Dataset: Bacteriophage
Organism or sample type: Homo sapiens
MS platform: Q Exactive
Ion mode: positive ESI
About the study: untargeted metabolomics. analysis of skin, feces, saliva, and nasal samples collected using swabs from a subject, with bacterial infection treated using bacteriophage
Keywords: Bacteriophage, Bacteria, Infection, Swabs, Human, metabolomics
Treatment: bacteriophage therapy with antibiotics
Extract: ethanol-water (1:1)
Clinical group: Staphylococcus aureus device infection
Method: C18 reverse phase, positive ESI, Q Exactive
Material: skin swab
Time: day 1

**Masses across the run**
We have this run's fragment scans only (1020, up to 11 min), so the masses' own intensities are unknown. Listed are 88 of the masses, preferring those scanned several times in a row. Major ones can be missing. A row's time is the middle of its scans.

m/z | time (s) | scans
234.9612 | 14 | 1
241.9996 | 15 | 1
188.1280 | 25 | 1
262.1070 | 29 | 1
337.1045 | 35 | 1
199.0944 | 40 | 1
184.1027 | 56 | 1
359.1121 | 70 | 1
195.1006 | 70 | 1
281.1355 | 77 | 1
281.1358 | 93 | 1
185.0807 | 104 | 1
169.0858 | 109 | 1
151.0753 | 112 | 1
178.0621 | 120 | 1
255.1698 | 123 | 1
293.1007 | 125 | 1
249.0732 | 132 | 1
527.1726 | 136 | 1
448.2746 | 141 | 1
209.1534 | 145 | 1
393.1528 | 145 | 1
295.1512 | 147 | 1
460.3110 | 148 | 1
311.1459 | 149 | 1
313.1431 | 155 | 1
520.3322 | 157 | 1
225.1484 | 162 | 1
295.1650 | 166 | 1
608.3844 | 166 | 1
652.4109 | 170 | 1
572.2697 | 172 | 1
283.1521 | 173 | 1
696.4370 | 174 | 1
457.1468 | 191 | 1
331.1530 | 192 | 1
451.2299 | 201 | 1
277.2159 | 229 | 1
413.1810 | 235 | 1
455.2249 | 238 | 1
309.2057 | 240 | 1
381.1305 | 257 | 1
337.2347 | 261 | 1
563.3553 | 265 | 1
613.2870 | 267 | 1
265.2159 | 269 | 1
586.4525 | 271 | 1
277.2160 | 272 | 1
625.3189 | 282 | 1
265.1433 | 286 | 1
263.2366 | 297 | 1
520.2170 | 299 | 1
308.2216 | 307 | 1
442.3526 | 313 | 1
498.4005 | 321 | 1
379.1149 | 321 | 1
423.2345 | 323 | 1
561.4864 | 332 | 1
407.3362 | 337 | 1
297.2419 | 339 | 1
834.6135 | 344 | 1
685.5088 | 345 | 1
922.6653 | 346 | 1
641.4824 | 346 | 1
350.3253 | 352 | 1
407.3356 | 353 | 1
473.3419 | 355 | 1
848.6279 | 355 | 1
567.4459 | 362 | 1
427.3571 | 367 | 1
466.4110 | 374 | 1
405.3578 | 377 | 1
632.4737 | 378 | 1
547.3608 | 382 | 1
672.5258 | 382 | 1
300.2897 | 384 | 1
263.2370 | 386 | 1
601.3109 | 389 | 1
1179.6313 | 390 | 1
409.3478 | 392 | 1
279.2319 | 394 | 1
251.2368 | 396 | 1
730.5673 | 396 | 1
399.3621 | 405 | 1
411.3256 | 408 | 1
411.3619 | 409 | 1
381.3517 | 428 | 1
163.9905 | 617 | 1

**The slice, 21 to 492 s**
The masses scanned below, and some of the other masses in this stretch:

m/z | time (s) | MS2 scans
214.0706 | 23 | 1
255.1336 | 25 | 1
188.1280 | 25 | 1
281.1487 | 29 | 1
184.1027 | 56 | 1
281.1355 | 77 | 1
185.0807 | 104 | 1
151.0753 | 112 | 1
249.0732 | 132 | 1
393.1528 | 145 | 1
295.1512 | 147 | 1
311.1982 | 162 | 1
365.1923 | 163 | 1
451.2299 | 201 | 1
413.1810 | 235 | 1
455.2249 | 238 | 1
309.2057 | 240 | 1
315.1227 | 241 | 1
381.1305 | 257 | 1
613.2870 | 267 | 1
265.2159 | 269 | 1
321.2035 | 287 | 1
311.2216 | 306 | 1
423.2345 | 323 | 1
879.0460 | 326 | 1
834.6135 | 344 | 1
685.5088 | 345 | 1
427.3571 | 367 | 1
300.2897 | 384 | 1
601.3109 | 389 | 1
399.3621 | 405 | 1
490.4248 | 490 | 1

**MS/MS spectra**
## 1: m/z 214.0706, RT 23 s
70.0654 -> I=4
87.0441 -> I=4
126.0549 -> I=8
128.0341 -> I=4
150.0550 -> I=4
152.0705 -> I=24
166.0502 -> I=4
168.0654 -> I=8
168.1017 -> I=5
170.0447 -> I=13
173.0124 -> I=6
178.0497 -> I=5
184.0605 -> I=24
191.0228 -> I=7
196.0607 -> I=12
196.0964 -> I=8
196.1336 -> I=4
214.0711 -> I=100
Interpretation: The ion is C9H12NO5+.
Peak assignments:
- 214.0711 C9H12NO5+ precursor
- 196.0607 C9H10NO4+ (loss of H2O)
- 184.0605 C8H10NO4+ (loss of CH2O)
- 178.0497 C9H8NO3+ (loss of 2 H2O)
- 170.0447 C7H8NO4+ (loss of C2H4O)
- 168.0654 C8H10NO3+ (loss of CH2O2)
- 166.0502 C8H8NO3+ (loss of CH4O2)
- 152.0705 C8H10NO2+ (loss of CH2O3)
- 150.0550 C8H8NO2+ (loss of CH2O2 + H2O)
- 128.0341 C5H6NO3+ (loss of C4H6O2)
- 126.0549 C6H8NO2+ (loss of C3H4O3)
- 87.0441 C4H7O2+ (loss of C5H5NO3)
- 70.0654 C4H8N+ (loss of C5H4O5)

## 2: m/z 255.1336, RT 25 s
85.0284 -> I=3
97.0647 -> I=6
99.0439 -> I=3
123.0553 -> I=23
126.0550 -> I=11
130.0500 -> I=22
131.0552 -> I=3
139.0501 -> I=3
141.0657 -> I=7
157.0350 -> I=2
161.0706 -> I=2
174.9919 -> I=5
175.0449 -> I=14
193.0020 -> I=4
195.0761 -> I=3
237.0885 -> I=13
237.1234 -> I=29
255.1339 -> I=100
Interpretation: Ion formula probably C12H19N2O4+.
Peak assignments:
- 255.1339 C12H19N2O4+ precursor
- 237.1234 C12H17N2O3+ (loss of H2O)
- 195.0761 C9H11N2O3+ (loss of C3H8O)
- 161.0706 C9H9N2O+
- 141.0657 C6H9N2O2+ (loss of C6H10O2)
- 139.0501 C6H7N2O2+ (loss of C6H12O2)
- 130.0500 C5H8NO3+ (loss of C7H11NO)
- 126.0550 C6H8NO2+ (loss of C6H11NO2)
- 123.0553 C6H7N2O+ (loss of C6H12O3)
- 99.0439 C5H7O2+ (loss of C7H12N2O2)
- 97.0647 C6H9O+ (loss of C6H10N2O3)
- 85.0284 C4H5O2+ (loss of C8H14N2O2)

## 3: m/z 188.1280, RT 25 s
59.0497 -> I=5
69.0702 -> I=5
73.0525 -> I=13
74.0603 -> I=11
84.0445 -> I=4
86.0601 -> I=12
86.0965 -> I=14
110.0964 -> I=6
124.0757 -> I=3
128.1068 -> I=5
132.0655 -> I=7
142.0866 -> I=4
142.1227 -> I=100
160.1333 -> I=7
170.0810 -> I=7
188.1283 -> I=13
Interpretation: Level 3: related to the [M+H]+ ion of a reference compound, CCC(=O)NC(C(=O)O)C(C)C, with +CH2 (+14.0157 Da). Formula C9H17NO3, [M+H]+. Treat the relationship as a lead only.
Peak assignments:
- 188.1283 C9H18NO3+ precursor
- 160.1333 C8H18NO2+ (loss of CO)
- 142.1227 C8H16NO+ (loss of CH2O2)
- 142.0866 C7H12NO2+ (loss of C2H6O)
- 132.0655 C5H10NO3+ (loss of C4H8)
- 128.1068 C7H14NO+ (loss of C2H4O2)
- 124.0757 C7H10NO+
- 86.0965 C5H12N+ (loss of C4H6O3)
- 86.0601 C4H8NO+ (loss of C5H10O2)
- 84.0445 C4H6NO+ (loss of C5H12O2)
- 74.0603 C3H8NO+ (loss of C6H10O2)
- 69.0702 C5H9+ (loss of C4H9NO3)

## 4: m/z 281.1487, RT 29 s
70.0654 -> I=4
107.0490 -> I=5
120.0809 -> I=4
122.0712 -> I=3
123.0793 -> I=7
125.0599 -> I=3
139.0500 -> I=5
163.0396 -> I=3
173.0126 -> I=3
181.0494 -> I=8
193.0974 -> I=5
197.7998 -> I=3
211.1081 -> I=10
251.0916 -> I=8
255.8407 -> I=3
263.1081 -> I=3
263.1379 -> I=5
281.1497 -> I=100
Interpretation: Neutral losses: H2O to 263.1379. Small ions: 139.0500 C6H7N2O2+, 125.0599 C7H9O2+, 122.0712 C6H8N3+, 120.0809 C8H10N+, 107.0490 C7H7O+, 70.0654 C4H8N+. Commonly read as 120.0809 (phenylalanine immonium), 70.0654 (proline immonium), though other structures fit.

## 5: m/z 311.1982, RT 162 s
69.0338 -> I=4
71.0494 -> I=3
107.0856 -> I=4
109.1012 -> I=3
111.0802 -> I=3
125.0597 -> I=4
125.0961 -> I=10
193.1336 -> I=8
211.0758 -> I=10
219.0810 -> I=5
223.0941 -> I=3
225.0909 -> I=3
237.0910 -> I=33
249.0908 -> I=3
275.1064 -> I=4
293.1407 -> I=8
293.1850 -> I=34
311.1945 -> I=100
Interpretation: Small ions: 125.0961 C8H13O+, 125.0597 C7H9O2+, 111.0802 C7H11O+, 109.1012 C8H13+, 107.0856 C8H11+, 71.0494 C4H7O+, 69.0338 C4H5O+.

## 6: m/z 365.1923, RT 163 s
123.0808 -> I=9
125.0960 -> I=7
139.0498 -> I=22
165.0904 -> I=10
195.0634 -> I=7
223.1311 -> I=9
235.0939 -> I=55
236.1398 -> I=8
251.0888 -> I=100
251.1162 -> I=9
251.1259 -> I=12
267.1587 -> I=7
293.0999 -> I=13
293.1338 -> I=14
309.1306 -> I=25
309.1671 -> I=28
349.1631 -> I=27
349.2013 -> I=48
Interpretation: Neutral losses: C4H8 to 309.1306. Small ions: 139.0498 C6H7N2O2+, 125.0960 C8H13O+, 123.0808 C8H11O+.

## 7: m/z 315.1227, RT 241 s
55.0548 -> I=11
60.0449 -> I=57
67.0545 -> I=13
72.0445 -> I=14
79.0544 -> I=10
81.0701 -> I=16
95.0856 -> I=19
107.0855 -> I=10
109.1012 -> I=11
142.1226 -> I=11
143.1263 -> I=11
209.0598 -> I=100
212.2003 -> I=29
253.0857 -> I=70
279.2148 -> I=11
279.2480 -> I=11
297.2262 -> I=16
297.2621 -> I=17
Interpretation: Ion formula probably C18H19O5+.
Peak assignments:
- 253.0857 C16H13O3+ (loss of C2H6O2)
- 209.0598 C14H9O2+ (loss of C4H10O3)
- 109.1012 C8H13+
- 107.0855 C8H11+
- 95.0856 C7H11+
- 81.0701 C6H9+
- 79.0544 C6H7+
- 67.0545 C5H7+
- 55.0548 C4H7+

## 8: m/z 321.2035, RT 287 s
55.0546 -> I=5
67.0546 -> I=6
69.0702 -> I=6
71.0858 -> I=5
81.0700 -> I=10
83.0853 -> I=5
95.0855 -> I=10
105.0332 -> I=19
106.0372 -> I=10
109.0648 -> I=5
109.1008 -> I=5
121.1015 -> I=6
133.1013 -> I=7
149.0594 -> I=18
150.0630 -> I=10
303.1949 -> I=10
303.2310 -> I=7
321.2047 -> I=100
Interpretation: Small ions: 121.1015 C9H13+, 109.1008 C8H13+, 109.0648 C7H9O+, 95.0855 C7H11+, 83.0853 C6H11+, 81.0700 C6H9+, 71.0858 C5H11+, 69.0702 C5H9+, 67.0546 C5H7+, 55.0546 C4H7+.

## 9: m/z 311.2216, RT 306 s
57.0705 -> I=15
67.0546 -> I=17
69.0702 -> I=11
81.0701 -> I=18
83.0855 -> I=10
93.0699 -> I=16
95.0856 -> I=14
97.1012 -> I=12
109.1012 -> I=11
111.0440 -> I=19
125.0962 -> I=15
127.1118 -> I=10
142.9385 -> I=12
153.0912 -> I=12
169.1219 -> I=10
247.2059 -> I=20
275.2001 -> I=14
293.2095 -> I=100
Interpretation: The ion is C18H31O4+.
Peak assignments:
- 275.2001 C18H27O2+ (loss of 2 H2O)
- 247.2059 C17H27O+ (loss of CH2O2 + H2O)
- 169.1219 C10H17O2+ (loss of C8H14O2)
- 153.0912 C9H13O2+ (loss of C9H18O2)
- 127.1118 C8H15O+ (loss of C10H16O3)
- 125.0962 C8H13O+ (loss of C10H18O3)
- 111.0440 C6H7O2+
- 109.1012 C8H13+
- 97.1012 C7H13+
- 95.0856 C7H11+
- 93.0699 C7H9+
- 83.0855 C6H11+
- 81.0701 C6H9+
- 69.0702 C5H9+
- 67.0546 C5H7+
- 57.0705 C4H9+

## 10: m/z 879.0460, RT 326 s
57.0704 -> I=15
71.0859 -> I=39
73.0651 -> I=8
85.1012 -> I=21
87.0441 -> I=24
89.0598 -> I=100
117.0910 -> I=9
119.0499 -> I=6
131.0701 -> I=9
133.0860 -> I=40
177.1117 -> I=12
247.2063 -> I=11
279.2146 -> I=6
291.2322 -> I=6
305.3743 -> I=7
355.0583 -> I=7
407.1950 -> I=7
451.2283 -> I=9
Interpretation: Small ions: 133.0860 C6H13O3+, 131.0701 C6H11O3+, 117.0910 C6H13O2+, 89.0598 C4H9O2+, 87.0441 C4H7O2+, 85.1012 C6H13+, 73.0651 C4H9O+, 71.0859 C5H11+, 57.0704 C4H9+. Commonly read as 133.0860 (polyethylene glycol unit), 89.0598 (polyethylene glycol unit), though other structures fit.

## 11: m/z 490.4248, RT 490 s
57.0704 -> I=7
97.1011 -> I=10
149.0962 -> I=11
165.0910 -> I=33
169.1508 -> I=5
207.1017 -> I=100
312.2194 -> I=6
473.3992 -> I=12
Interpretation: [M+NH4]+ of C31H52O3; a weak lead is alpha-TOCHOPHERYL ACETATE, CC(=O)Oc1c(C)c(C)c2c(c1C)CCC(C)(CCCC(C)CCCC(C)CCCC(C)C)O2 or something close to it. Likely class: Prenol lipids.
Peak assignments:
- 473.3992 C31H53O3+ (loss of NH3)
- 207.1017 C12H15O3+
- 165.0910 C10H13O2+
- 149.0962 C10H13O+
- 97.1011 C7H13+
- 57.0704 C4H9+

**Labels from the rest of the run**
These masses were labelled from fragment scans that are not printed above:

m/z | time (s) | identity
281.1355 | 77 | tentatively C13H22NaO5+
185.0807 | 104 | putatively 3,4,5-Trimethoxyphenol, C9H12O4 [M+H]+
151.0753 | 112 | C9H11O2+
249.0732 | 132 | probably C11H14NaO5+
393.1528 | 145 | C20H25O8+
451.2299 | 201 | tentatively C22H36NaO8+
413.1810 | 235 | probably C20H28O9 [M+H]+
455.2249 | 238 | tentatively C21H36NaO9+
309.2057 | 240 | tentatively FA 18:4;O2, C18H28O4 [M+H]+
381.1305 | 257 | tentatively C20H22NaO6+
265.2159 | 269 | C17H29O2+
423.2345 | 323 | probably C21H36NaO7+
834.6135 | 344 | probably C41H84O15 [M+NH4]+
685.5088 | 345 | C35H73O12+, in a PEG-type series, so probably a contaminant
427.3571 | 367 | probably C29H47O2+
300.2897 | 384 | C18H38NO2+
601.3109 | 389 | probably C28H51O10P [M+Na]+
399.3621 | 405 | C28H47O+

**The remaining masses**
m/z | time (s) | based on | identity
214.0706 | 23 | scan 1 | C9H12NO5+
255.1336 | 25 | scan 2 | tentatively C12H19N2O4+
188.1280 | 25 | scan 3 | probably C9H17NO3 [M+H]+
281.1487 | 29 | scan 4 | not assigned
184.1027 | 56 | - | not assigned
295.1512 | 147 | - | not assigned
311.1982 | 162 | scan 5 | not assigned
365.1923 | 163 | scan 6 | not assigned
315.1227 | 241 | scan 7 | tentatively C18H19O5+
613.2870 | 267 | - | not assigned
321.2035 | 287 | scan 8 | not assigned
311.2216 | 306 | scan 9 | C18H31O4+
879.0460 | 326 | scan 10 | not assigned
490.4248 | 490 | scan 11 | tentatively alpha-TOCHOPHERYL ACETATE or an isomer, C31H52O3 [M+NH4]+